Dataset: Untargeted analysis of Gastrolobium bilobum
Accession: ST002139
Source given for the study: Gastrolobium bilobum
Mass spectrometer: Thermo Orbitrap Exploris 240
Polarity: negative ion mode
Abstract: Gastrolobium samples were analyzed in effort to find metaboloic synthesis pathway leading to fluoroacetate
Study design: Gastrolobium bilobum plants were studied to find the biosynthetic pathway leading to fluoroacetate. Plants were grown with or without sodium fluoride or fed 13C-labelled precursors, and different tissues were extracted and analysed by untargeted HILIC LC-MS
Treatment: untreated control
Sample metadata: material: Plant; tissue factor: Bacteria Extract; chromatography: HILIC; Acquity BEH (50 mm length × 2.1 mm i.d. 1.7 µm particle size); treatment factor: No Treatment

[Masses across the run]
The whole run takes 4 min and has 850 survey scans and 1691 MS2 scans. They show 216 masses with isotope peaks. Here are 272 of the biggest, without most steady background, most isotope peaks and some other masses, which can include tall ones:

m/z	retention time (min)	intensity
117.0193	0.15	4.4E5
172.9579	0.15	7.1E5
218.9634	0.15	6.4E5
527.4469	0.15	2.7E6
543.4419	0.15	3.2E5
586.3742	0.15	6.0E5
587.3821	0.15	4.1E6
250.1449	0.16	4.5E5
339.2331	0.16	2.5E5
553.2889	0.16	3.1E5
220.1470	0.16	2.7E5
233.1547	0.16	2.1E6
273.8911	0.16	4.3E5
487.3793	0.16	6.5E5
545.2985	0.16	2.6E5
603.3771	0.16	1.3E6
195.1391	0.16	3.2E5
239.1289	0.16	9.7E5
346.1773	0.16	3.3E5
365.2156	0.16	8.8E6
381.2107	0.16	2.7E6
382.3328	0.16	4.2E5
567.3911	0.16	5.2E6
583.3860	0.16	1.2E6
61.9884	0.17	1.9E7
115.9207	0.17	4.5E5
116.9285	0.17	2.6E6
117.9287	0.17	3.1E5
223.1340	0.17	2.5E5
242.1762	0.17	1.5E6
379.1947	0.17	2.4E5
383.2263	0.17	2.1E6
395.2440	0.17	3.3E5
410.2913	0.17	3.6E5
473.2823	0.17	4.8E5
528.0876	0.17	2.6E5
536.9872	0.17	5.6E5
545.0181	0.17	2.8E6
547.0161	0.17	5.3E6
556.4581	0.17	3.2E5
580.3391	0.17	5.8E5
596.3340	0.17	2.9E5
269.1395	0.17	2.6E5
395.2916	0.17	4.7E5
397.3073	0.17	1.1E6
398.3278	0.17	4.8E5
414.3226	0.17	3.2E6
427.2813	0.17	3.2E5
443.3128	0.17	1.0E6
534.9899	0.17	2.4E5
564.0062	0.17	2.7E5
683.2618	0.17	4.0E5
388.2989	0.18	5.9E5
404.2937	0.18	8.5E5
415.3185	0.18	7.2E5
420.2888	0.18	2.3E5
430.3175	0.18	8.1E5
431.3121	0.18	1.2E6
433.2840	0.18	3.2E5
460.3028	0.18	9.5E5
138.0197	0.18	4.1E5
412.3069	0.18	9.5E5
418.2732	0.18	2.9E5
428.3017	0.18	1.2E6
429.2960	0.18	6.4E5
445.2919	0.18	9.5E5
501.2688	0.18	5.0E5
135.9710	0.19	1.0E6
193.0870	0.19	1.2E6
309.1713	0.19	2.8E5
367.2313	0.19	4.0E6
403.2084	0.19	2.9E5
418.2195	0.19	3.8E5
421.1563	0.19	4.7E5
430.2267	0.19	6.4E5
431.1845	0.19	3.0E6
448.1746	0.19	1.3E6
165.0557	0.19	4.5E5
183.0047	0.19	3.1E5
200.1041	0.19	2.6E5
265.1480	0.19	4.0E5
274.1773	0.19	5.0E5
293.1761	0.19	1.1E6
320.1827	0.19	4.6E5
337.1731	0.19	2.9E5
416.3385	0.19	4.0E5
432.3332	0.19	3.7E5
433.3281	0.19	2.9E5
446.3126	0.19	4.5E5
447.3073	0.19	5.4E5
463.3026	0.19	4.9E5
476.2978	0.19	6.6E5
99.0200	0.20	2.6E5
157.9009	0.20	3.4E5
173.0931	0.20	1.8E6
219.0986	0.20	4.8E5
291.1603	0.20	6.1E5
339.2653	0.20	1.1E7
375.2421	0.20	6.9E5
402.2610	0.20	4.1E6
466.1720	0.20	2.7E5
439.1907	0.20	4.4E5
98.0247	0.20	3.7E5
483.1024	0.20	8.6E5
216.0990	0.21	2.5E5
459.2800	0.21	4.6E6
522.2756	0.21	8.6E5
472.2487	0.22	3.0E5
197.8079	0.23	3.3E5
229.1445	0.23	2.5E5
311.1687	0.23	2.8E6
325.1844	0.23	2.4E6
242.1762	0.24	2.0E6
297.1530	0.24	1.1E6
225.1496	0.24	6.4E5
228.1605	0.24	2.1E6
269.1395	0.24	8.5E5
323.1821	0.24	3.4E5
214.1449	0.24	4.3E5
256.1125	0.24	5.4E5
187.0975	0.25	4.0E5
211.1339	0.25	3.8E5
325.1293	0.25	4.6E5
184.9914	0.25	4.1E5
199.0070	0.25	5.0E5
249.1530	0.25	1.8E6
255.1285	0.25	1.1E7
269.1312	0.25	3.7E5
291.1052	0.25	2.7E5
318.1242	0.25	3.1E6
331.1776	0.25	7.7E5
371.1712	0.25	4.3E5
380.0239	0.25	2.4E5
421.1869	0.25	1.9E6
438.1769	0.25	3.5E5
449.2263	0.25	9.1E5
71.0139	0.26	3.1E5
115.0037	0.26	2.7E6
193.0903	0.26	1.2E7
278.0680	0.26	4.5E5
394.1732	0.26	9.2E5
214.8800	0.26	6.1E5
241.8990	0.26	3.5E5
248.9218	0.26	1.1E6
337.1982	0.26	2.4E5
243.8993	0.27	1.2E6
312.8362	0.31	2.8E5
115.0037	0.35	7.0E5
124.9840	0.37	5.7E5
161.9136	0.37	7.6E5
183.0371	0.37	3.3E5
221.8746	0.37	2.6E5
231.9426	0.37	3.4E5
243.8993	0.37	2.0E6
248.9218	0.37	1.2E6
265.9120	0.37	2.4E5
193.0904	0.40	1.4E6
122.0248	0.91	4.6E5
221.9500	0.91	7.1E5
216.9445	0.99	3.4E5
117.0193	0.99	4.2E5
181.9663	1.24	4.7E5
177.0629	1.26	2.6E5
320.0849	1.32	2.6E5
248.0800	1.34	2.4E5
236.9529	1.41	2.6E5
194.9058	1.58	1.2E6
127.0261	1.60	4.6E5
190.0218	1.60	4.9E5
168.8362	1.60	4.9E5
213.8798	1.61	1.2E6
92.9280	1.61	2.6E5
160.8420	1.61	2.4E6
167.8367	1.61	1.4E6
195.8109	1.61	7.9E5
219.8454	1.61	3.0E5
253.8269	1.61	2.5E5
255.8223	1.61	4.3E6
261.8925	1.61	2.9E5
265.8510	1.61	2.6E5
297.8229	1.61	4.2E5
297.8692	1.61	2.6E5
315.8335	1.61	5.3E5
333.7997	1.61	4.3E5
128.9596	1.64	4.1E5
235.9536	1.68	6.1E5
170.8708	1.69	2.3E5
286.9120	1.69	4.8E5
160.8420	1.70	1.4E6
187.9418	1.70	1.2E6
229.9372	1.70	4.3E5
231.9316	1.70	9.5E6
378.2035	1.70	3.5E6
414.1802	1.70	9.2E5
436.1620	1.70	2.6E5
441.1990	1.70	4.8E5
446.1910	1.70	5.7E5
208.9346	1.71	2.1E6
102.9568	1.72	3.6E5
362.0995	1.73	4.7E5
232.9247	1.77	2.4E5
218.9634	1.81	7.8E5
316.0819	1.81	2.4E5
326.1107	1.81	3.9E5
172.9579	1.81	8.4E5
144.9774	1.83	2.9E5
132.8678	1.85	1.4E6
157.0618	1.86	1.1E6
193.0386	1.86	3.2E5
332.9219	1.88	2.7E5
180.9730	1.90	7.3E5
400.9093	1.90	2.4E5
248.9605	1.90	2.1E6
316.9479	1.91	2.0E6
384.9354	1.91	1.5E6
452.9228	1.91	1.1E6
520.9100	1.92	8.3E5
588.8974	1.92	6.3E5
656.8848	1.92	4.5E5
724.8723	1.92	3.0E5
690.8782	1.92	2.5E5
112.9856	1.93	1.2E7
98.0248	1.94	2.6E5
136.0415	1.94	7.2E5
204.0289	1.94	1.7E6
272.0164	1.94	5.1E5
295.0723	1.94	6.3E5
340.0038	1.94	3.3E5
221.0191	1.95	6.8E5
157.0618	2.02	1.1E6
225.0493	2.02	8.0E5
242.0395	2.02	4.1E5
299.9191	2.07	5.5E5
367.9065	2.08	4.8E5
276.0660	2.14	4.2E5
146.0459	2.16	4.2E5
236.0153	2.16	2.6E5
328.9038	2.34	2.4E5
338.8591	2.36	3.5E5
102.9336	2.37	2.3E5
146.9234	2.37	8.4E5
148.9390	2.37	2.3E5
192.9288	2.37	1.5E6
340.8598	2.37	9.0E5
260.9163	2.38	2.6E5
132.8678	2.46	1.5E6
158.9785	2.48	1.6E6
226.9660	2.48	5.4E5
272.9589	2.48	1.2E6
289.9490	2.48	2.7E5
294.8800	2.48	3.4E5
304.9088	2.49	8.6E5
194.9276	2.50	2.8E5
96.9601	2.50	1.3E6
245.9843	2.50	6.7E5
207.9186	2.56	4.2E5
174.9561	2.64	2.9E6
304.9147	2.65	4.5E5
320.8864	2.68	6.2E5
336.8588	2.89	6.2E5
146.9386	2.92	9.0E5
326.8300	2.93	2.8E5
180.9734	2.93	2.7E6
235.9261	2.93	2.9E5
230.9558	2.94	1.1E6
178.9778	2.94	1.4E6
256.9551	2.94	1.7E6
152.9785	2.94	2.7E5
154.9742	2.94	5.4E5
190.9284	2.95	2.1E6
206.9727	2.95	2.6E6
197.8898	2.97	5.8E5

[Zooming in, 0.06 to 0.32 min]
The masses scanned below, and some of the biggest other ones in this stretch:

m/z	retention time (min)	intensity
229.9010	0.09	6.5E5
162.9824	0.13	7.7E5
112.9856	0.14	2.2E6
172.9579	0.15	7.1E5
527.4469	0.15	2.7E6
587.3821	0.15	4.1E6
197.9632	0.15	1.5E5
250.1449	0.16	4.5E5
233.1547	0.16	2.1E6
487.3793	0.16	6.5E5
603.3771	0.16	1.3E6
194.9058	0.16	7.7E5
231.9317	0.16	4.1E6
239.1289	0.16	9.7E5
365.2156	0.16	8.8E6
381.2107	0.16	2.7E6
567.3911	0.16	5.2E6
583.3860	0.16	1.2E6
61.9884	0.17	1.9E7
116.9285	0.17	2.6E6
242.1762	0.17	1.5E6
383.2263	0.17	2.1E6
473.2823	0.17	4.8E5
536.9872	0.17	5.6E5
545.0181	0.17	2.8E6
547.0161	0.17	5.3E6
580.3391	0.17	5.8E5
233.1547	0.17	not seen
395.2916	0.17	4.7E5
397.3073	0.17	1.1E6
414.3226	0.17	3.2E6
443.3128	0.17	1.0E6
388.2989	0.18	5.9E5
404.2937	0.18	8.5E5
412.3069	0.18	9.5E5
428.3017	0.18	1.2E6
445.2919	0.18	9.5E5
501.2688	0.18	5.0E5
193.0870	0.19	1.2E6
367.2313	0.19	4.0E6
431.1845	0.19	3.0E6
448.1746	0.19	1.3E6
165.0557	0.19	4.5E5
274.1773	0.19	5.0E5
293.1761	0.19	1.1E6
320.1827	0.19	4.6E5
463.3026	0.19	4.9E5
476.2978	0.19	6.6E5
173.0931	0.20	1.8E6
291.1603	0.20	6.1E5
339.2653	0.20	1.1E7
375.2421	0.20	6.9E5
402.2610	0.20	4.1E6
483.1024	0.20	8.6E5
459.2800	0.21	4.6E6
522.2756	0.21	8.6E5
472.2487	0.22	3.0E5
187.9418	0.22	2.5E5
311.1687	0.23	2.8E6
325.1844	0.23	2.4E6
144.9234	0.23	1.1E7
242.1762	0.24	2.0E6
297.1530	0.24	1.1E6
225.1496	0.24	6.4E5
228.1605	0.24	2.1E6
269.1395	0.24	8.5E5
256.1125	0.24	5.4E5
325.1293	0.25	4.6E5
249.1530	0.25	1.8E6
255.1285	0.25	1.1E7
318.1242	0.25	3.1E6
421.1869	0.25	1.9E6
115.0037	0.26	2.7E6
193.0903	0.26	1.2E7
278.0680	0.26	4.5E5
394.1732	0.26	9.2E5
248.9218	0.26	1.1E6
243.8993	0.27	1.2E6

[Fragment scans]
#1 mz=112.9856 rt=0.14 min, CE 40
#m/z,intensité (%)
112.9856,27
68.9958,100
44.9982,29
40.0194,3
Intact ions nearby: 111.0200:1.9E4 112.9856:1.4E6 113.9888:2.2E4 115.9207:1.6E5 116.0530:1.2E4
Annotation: Likely Trifluoroacetic acid, O=C(O)C(F)(F)F (C2HF3O2, [M-H]-). Estimated probability 0.81. Class: Carboxylic acids and derivatives.
Annotated peaks:
- 112.9856 = C2F3O2- precursor
- 68.9958 = CF3- (CO2 lost)
Chance of each structure for C2HF3O2 [M-H]-:
- 0.81 Trifluoroacetic acid, O=C(O)C(F)(F)F
- 0.19 something else

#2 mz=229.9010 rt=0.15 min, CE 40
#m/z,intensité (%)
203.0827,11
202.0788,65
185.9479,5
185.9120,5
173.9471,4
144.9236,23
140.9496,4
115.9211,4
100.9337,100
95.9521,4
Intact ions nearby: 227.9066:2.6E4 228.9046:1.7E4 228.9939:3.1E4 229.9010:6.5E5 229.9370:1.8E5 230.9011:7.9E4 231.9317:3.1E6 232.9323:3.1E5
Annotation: Reads as inorganic or metal-containing ion. Estimated probability 0.80.

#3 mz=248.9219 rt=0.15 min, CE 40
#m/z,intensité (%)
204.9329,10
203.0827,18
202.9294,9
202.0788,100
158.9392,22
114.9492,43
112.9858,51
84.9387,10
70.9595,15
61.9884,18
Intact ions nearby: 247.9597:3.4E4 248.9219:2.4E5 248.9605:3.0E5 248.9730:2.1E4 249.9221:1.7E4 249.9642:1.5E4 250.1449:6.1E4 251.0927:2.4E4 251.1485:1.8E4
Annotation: Reads as inorganic or metal-containing ion. Estimated probability 0.80. The spectrum may be mixed.

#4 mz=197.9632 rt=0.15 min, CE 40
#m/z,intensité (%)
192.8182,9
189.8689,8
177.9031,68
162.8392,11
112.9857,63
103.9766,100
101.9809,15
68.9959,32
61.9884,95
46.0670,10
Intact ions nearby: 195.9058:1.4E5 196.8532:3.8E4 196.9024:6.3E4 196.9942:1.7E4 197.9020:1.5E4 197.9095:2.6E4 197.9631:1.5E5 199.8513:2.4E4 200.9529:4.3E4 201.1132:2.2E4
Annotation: Reads as salt cluster ion (C2NO5F3Na-). Estimated probability 0.97.

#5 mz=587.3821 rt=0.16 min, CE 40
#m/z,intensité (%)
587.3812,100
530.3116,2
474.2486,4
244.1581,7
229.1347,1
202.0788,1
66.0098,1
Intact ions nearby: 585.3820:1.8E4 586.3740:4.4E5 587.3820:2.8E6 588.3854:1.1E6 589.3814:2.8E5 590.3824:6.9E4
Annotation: Likely formula C33H56N4OS2 ([M-H]-, ion C33H55N4OS2-). Estimated probability 0.86. Class: Thioethers.
Annotated peaks:
- 587.3812 = C33H55N4OS2- precursor
- 530.3116 = C29H46N4OS2-•
- 474.2486 = C25H38N4OS2-•
- 244.1581 = C15H20N2O-•
- 229.1347 = C14H17N2O-
Chance of each structure for C33H56N4OS2 [M-H]-:
- 0.48 CCCCCCCCSc1nc(Nc2cc(C(C)(C)C)c(O)c(C(C)(C)C)c2)nc(SCCCCCCCC)n1
- 0.07 CCCCCCCCSc1nc(Nc2cc(C(C)(C)C)c(O)cc2C(C)(C)C)nc(SCCCCCCCC)n1
- 0.07 CC(C)(C)CC(C)(C)Sc1nc(Nc2cc(C(C)(C)C)c(O)c(C(C)(C)C)c2)nc(SC(C)(C)CC(C)(C)C)n1
- 0.38 something else

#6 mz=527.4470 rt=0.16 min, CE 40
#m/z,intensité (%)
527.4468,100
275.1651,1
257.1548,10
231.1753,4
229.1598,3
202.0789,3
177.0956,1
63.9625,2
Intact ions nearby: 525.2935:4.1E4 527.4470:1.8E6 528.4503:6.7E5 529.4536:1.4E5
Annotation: Likely formula C35H60O3 ([M-H]-, ion C35H59O3-). Estimated probability 0.97.
Annotated peaks:
- 527.4468 = C35H59O3- precursor
- 275.1651 = C17H23O3-
- 257.1548 = C17H21O2-
- 231.1753 = C16H23O-
- 229.1598 = C16H21O-
Chance of each structure for C35H60O3 [M-H]-:
- 0.23 CCCCCCCCCCCCCCCCCCOC(=O)C=Cc1cc(C(C)(C)C)c(O)c(C(C)(C)C)c1
- 0.08 CCCCCCCCCCCCCCCCCCOC(=O)C=Cc1cc(C(C)(C)C)cc(C(C)(C)C)c1O
- 0.03 octadecyl 2-(3,5-ditert-butyl-2-hydroxyphenyl)prop-2-enoate, C=C(C(=O)OCCCCCCCCCCCCCCCCCC)c1cc(C(C)(C)C)cc(C(C)(C)C)c1O
- 0.66 something else

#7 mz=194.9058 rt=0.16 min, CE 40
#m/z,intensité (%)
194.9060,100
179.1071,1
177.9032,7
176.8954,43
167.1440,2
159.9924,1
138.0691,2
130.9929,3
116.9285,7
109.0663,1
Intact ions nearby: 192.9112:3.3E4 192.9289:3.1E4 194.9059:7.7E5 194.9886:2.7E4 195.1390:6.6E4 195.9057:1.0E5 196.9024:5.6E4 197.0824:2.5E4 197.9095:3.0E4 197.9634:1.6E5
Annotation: Reads as inorganic or metal-containing ion. Estimated probability 0.80.

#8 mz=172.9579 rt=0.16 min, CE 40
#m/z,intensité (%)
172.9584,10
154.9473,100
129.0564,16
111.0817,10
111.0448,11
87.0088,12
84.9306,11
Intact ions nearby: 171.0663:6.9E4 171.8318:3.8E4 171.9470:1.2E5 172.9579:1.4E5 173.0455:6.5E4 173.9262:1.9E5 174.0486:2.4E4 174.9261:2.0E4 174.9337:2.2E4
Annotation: Reads as inorganic or metal-containing ion. Estimated probability 0.80.

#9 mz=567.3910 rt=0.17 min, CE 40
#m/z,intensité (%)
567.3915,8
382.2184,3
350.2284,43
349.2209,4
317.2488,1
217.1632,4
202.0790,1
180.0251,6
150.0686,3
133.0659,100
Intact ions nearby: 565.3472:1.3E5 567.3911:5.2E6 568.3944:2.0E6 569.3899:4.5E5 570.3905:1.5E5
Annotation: Ranked ion formulas (unconfirmed): C33H59O3S2- 0.09.

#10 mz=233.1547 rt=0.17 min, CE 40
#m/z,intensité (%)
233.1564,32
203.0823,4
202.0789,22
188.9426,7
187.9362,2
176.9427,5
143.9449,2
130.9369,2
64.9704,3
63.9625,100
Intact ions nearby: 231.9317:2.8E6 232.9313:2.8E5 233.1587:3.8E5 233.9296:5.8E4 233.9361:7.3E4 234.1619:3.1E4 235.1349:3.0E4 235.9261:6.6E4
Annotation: Ion formula probably C15H21O2-. Some main peaks are unassigned, so the spectrum may be mixed.

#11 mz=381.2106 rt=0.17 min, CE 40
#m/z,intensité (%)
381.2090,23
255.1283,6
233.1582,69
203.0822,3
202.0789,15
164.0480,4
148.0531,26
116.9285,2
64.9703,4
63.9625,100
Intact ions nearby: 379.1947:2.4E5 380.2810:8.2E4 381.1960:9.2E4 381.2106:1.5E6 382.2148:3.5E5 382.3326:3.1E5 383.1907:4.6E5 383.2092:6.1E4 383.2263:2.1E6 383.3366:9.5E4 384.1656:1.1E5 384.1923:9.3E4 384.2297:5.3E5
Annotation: Ranked ion formulas (unconfirmed): C21H33O4S- 0.74. Top candidate: [M-H]- of C21H34O4S. Under C21H33O4S-: assigned ions: 233.1582 C12H25O2S-, 64.9703 HO2S-.

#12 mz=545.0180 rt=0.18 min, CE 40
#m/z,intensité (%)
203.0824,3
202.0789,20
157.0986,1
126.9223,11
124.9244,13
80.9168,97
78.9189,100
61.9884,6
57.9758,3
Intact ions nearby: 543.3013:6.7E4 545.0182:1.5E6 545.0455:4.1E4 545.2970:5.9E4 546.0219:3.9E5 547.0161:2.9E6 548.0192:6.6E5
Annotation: Reads as inorganic or metal-containing ion. Estimated probability 0.80.

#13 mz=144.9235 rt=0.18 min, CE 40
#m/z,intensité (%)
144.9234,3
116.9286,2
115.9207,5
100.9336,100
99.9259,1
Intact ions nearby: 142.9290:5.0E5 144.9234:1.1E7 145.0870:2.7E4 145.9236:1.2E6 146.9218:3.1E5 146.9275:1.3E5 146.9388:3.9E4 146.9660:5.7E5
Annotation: Reads as inorganic or metal-containing ion. Estimated probability 0.80.

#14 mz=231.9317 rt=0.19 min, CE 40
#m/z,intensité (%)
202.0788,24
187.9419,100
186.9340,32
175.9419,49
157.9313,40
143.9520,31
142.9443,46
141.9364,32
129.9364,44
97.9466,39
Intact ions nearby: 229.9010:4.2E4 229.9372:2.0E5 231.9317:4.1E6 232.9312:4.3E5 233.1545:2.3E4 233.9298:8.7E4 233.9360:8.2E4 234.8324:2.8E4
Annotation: Reads as inorganic or metal-containing ion. Estimated probability 0.80.

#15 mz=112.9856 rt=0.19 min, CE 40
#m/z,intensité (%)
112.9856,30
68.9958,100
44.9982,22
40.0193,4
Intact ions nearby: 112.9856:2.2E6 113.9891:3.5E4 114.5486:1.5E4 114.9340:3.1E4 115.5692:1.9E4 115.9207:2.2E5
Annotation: The ion is C2F3O2-. Estimated probability 1.00. Class: Carboxylic acids and derivatives. May be an in-source fragment.
Annotated peaks:
- 112.9856 = C2F3O2- precursor
- 68.9958 = CF3- (CO2 lost)

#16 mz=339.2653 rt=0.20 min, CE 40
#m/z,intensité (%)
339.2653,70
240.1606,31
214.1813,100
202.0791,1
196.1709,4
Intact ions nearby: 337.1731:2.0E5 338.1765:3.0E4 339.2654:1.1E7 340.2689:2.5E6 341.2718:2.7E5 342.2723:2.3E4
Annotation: [M-H]- of C19H36N2O3; probably CUDA (internal standard), O=C(O)CCCCCCCCCCCNC(=O)NC1CCCCC1 or a near isomer. Estimated probability 0.75.
Annotated peaks:
- 339.2653 = C19H35N2O3- precursor
- 240.1606 = C13H22NO3- (C6H13N lost)
- 214.1813 = C12H24NO2-
- 196.1709 = C12H22NO-

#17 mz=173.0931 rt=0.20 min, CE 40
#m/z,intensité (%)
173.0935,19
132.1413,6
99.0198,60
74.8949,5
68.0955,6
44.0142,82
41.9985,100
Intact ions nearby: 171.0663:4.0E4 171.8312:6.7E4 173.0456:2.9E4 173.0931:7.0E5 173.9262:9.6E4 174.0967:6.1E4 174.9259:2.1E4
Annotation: Likely formula C7H14N2O3 ([M-H]-, ion C7H13N2O3-). Estimated probability 0.89.
Annotated peaks:
- 173.0935 = C7H13N2O3- precursor
- 99.0198 = C3H3N2O2- (C4H10O lost)
- 44.0142 = CH2NO-
- 41.9985 = CNO-

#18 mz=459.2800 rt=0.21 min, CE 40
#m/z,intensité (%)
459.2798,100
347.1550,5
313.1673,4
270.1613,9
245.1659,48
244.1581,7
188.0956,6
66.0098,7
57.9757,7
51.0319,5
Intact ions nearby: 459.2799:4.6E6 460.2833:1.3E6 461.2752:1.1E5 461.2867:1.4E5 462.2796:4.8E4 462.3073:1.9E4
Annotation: Ranked ion formulas (unconfirmed): C25H39N4O2S- 0.34.

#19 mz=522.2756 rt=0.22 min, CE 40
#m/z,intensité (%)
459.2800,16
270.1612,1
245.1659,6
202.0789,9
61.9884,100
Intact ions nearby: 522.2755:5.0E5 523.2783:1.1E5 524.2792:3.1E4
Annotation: Ranked ion formulas (unconfirmed): C33H36N3O3- 0.19.

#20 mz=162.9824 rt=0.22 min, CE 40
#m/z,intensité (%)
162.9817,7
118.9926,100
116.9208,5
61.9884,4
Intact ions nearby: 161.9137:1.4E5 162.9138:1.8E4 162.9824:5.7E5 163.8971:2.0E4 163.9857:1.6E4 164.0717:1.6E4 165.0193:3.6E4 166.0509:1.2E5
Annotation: Likely PFPrA, O=C(O)C(F)(F)C(F)(F)F (C3HF5O2, [M-H]-). Estimated probability 0.76.
Annotated peaks:
- 162.9817 = C3F5O2- precursor
- 118.9926 = C2F5- (CO2 lost)
Chance of each structure for C3HF5O2 [M-H]-:
- 0.76 PFPrA, O=C(O)C(F)(F)C(F)(F)F
- 0.24 something else

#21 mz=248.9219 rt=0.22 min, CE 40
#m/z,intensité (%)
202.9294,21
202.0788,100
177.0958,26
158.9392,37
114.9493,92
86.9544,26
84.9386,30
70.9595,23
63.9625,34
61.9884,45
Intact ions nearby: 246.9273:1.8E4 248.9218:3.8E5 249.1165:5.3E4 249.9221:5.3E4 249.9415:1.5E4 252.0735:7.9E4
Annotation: Reads as inorganic or metal-containing ion. Estimated probability 0.80.

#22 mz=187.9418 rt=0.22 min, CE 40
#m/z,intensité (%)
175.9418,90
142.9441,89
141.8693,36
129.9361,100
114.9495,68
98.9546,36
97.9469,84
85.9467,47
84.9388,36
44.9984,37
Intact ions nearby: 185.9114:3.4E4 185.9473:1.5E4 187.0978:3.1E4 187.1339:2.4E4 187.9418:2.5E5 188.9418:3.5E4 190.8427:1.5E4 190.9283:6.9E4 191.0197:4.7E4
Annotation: Reads as inorganic or metal-containing ion. Estimated probability 0.80.

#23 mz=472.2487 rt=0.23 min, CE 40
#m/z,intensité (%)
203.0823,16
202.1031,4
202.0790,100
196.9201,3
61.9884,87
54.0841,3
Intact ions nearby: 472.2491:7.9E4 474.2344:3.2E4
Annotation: Ranked ion formulas (unconfirmed): C22H38N3O6S- 0.33.

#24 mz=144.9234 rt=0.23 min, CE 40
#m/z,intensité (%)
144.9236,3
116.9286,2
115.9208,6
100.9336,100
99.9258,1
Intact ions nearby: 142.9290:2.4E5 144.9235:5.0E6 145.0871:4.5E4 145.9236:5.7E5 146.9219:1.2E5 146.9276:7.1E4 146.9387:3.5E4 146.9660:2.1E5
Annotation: Reads as inorganic or metal-containing ion. Estimated probability 0.80.

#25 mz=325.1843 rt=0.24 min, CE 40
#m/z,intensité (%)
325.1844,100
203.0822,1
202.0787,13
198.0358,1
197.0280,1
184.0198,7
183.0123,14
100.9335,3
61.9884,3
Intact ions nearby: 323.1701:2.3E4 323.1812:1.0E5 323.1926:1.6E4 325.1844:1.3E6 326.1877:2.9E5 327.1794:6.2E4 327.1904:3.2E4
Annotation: Ion formula probably C18H29O3S-. Estimated probability 0.79. Class: Benzene and substituted derivatives.
Annotated peaks:
- 325.1844 = C18H29O3S- precursor
- 197.0280 = C9H9O3S-
- 184.0198 = C8H8O3S-•
- 183.0123 = C8H7O3S-

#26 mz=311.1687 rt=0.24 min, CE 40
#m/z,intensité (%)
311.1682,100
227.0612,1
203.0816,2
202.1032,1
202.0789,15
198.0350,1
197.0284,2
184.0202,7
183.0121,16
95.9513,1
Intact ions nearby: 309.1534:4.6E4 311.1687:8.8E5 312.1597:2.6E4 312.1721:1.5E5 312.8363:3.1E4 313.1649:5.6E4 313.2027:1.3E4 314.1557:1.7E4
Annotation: Likely formula C17H28O3S ([M-H]-, ion C17H27O3S-). Estimated probability 0.97. Class: Benzene and substituted derivatives.
Annotated peaks:
- 311.1682 = C17H27O3S- precursor
- 197.0284 = C9H9O3S-
- 184.0202 = C8H8O3S-•
- 183.0121 = C8H7O3S-
Chance of each structure for C17H28O3S [M-H]-:
- 0.09 4-undecan-3-ylbenzenesulfonic acid, CCCCCCCCC(CC)c1ccc(S(=O)(=O)O)cc1
- 0.06 C11-LAS, CCCCCCC(CCCC)c1ccc(S(=O)(=O)O)cc1
- 0.05 4-undecan-2-ylbenzenesulfonic acid, CCCCCCCCCC(C)c1ccc(S(=O)(=O)O)cc1
- 0.04 4-undecan-6-ylbenzenesulfonic acid, CCCCCC(CCCCC)c1ccc(S(=O)(=O)O)cc1
- 0.03 4-undecan-4-ylbenzenesulfonic acid, CCCCCCCC(CCC)c1ccc(S(=O)(=O)O)cc1 (in silico)
- 0.73 something else

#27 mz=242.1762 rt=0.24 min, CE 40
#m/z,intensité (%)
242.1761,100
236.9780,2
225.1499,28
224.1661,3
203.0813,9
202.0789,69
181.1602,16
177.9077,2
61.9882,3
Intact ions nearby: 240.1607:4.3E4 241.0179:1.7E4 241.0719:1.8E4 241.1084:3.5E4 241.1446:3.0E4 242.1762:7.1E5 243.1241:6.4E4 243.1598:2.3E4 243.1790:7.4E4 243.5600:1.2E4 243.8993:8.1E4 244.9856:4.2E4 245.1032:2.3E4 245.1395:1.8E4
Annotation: Likely formula C13H25NO3 ([M-H]-, ion C13H24NO3-).

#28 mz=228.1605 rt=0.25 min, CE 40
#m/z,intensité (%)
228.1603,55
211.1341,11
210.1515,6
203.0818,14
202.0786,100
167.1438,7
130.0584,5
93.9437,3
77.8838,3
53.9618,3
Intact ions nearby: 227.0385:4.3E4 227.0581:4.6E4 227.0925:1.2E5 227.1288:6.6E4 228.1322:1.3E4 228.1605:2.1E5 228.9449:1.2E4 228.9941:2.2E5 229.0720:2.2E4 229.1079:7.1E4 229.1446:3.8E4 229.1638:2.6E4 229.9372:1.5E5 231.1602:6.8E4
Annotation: Likely formula C12H23NO3 ([M-H]-, ion C12H22NO3-). Some main peaks are unassigned, so the spectrum may be mixed.

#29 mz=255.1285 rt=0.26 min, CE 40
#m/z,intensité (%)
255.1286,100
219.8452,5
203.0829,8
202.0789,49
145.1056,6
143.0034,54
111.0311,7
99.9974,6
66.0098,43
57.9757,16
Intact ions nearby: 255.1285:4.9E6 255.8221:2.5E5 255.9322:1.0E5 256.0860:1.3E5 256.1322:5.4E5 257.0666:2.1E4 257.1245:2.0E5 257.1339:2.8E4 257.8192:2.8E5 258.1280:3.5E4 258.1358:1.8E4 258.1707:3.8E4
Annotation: Likely formula C11H20N4OS ([M-H]-, ion C11H19N4OS-). Estimated probability 0.93.
Annotated peaks:
- 255.1286 = C11H19N4OS- precursor
- 145.1056 = C8H17S-
- 57.9757 = CNS-

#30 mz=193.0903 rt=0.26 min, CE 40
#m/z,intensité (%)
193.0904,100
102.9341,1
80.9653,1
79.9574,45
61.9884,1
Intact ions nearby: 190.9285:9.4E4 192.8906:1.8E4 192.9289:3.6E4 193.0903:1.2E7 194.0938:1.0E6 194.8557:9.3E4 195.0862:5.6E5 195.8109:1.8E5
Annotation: Ion formula probably C8H17O3S-. Estimated probability 0.54. Class: Organic sulfonic acids and derivatives.
Chance of each structure for C8H18O3S [M-H]-:
- 0.29 octane-1-sulfonic acid, CCCCCCCCS(=O)(=O)O
- 0.71 something else

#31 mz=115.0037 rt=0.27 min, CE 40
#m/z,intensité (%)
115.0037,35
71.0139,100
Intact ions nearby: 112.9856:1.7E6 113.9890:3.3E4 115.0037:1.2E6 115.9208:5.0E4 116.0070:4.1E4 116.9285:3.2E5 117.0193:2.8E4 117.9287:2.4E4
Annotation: Likely formula C4H4O4 ([M-H]-, ion C4H3O4-). A better scan would help confirm this. Estimated probability 0.84.
Annotated peaks:
- 115.0037 = C4H3O4- precursor
- 71.0139 = C3H3O2- (CO2 lost)
Chance of each structure for C4H4O4 [M-H]-:
- 0.20 Fumaric acid, O=C(O)C=CC(=O)O
- 0.05 3-hydroxy-4-oxobut-2-enoic acid, O=CC(O)=CC(=O)O
- 0.03 3,5-Dihydroxyfuran-2(5H)-one, O=C1OC(O)C=C1O
- 0.72 something else

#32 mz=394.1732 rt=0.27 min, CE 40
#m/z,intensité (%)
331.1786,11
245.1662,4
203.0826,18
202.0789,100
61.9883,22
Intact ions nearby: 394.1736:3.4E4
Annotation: Ion formula probably C17H24N5O6-. Estimated probability 0.54.

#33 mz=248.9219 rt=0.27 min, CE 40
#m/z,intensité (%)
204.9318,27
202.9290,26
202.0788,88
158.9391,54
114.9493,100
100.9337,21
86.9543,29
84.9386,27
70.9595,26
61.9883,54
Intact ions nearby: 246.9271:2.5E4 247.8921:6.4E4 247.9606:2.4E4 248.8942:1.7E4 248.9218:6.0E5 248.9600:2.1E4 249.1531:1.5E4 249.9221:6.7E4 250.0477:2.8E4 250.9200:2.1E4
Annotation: Reads as inorganic or metal-containing ion. Estimated probability 0.80.

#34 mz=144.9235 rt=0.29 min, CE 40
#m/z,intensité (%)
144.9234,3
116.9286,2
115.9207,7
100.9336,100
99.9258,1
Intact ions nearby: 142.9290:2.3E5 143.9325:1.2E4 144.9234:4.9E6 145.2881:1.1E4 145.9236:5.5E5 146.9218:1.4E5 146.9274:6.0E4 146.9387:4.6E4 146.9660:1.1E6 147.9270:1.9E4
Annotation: Reads as inorganic or metal-containing ion. Estimated probability 0.80.

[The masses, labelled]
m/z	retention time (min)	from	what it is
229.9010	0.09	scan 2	probably an inorganic or metal-containing ion
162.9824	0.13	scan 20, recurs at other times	likely PFPrA, C3HF5O2 [M-H]- (perhaps background, or a peak's tail)
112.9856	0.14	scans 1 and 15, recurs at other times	likely Trifluoroacetic acid, C2HF3O2 [M-H]-, usually a lab contaminant (perhaps background, or a peak's tail)
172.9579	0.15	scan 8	probably an inorganic or metal-containing ion
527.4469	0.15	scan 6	probably C35H60O3 [M-H]-
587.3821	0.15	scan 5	probably C33H56N4OS2 [M-H]-
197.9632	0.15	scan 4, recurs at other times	probably a salt cluster ion (perhaps background, or a peak's tail)
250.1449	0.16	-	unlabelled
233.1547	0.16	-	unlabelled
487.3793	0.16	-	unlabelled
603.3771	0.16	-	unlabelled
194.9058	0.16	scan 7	probably an inorganic or metal-containing ion
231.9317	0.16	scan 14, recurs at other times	probably an inorganic or metal-containing ion (perhaps background, or a peak's tail)
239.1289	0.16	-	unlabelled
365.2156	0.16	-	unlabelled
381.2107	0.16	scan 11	unlabelled
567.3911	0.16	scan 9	unlabelled
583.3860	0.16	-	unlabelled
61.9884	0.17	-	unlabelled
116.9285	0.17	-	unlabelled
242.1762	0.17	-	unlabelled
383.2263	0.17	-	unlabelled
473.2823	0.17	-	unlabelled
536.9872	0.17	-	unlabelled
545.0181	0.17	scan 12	probably an inorganic or metal-containing ion
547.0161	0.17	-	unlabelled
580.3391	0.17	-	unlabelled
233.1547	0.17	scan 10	tentatively C15H21O2- (the spectrum may be mixed) (not in the survey scan, so doubtful)
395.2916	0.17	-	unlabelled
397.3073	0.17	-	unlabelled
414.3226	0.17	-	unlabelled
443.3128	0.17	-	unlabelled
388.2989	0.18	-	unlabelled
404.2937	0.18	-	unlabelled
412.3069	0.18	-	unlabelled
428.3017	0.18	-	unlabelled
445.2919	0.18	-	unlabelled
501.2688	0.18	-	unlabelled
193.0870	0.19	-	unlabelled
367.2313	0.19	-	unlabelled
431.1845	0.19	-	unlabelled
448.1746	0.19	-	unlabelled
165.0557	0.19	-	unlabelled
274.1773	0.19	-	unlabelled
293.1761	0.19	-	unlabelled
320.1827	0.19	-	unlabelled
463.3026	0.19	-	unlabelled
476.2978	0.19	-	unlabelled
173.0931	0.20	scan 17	probably C7H14N2O3 [M-H]-
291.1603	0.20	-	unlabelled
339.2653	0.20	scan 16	likely CUDA (internal standard) or an isomer, C19H36N2O3 [M-H]-, often an added standard
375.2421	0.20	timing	probably [M+Cl]- of the molecule that gives 339.2653 (likely CUDA (internal standard) or an isomer), often an added standard
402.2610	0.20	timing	probably [M+NO3]- of the molecule that gives 339.2653 (likely CUDA (internal standard) or an isomer), often an added standard
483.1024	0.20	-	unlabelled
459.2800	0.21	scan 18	unlabelled
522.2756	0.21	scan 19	unlabelled
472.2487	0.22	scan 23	unlabelled
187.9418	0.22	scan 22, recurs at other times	probably an inorganic or metal-containing ion (perhaps background, or a peak's tail)
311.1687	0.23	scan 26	probably C17H28O3S [M-H]-
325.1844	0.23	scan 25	tentatively C18H29O3S-
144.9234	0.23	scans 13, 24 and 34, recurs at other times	probably an inorganic or metal-containing ion (perhaps background, or a peak's tail)
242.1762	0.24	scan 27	probably C13H25NO3 [M-H]-
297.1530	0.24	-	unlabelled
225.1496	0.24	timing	probably an in-source fragment of the molecule that gives 242.1762 (C13H25NO3)
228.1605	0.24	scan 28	probably C12H23NO3 [M-H]- (the spectrum may be mixed)
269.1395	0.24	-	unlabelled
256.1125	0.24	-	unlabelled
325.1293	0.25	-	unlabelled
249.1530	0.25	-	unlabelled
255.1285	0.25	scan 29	probably C11H20N4OS [M-H]-
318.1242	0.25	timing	probably [M+NO3]- of the molecule that gives 255.1285 (C11H20N4OS)
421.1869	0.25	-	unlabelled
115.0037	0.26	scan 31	probably C4H4O4 [M-H]-
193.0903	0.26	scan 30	tentatively C8H17O3S-
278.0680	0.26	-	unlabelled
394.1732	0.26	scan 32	tentatively C17H24N5O6-
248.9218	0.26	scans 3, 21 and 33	probably an inorganic or metal-containing ion
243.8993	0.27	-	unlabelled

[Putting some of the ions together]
- At 0.20 min, 3 masses probably come from one molecule, likely CUDA (internal standard) or an isomer (C19H36N2O3), often an added standard: 339.2653 [M-H]-, 375.2421 [M+Cl]- and 402.2610 [M+NO3]-.
- At 0.24 min, 2 masses probably come from one molecule, C13H25NO3: 242.1762 [M-H]- and 225.1496 fragment.
- At 0.25 min, 2 masses probably come from one molecule, C11H20N4OS: 255.1285 [M-H]- and 318.1242 [M+NO3]-.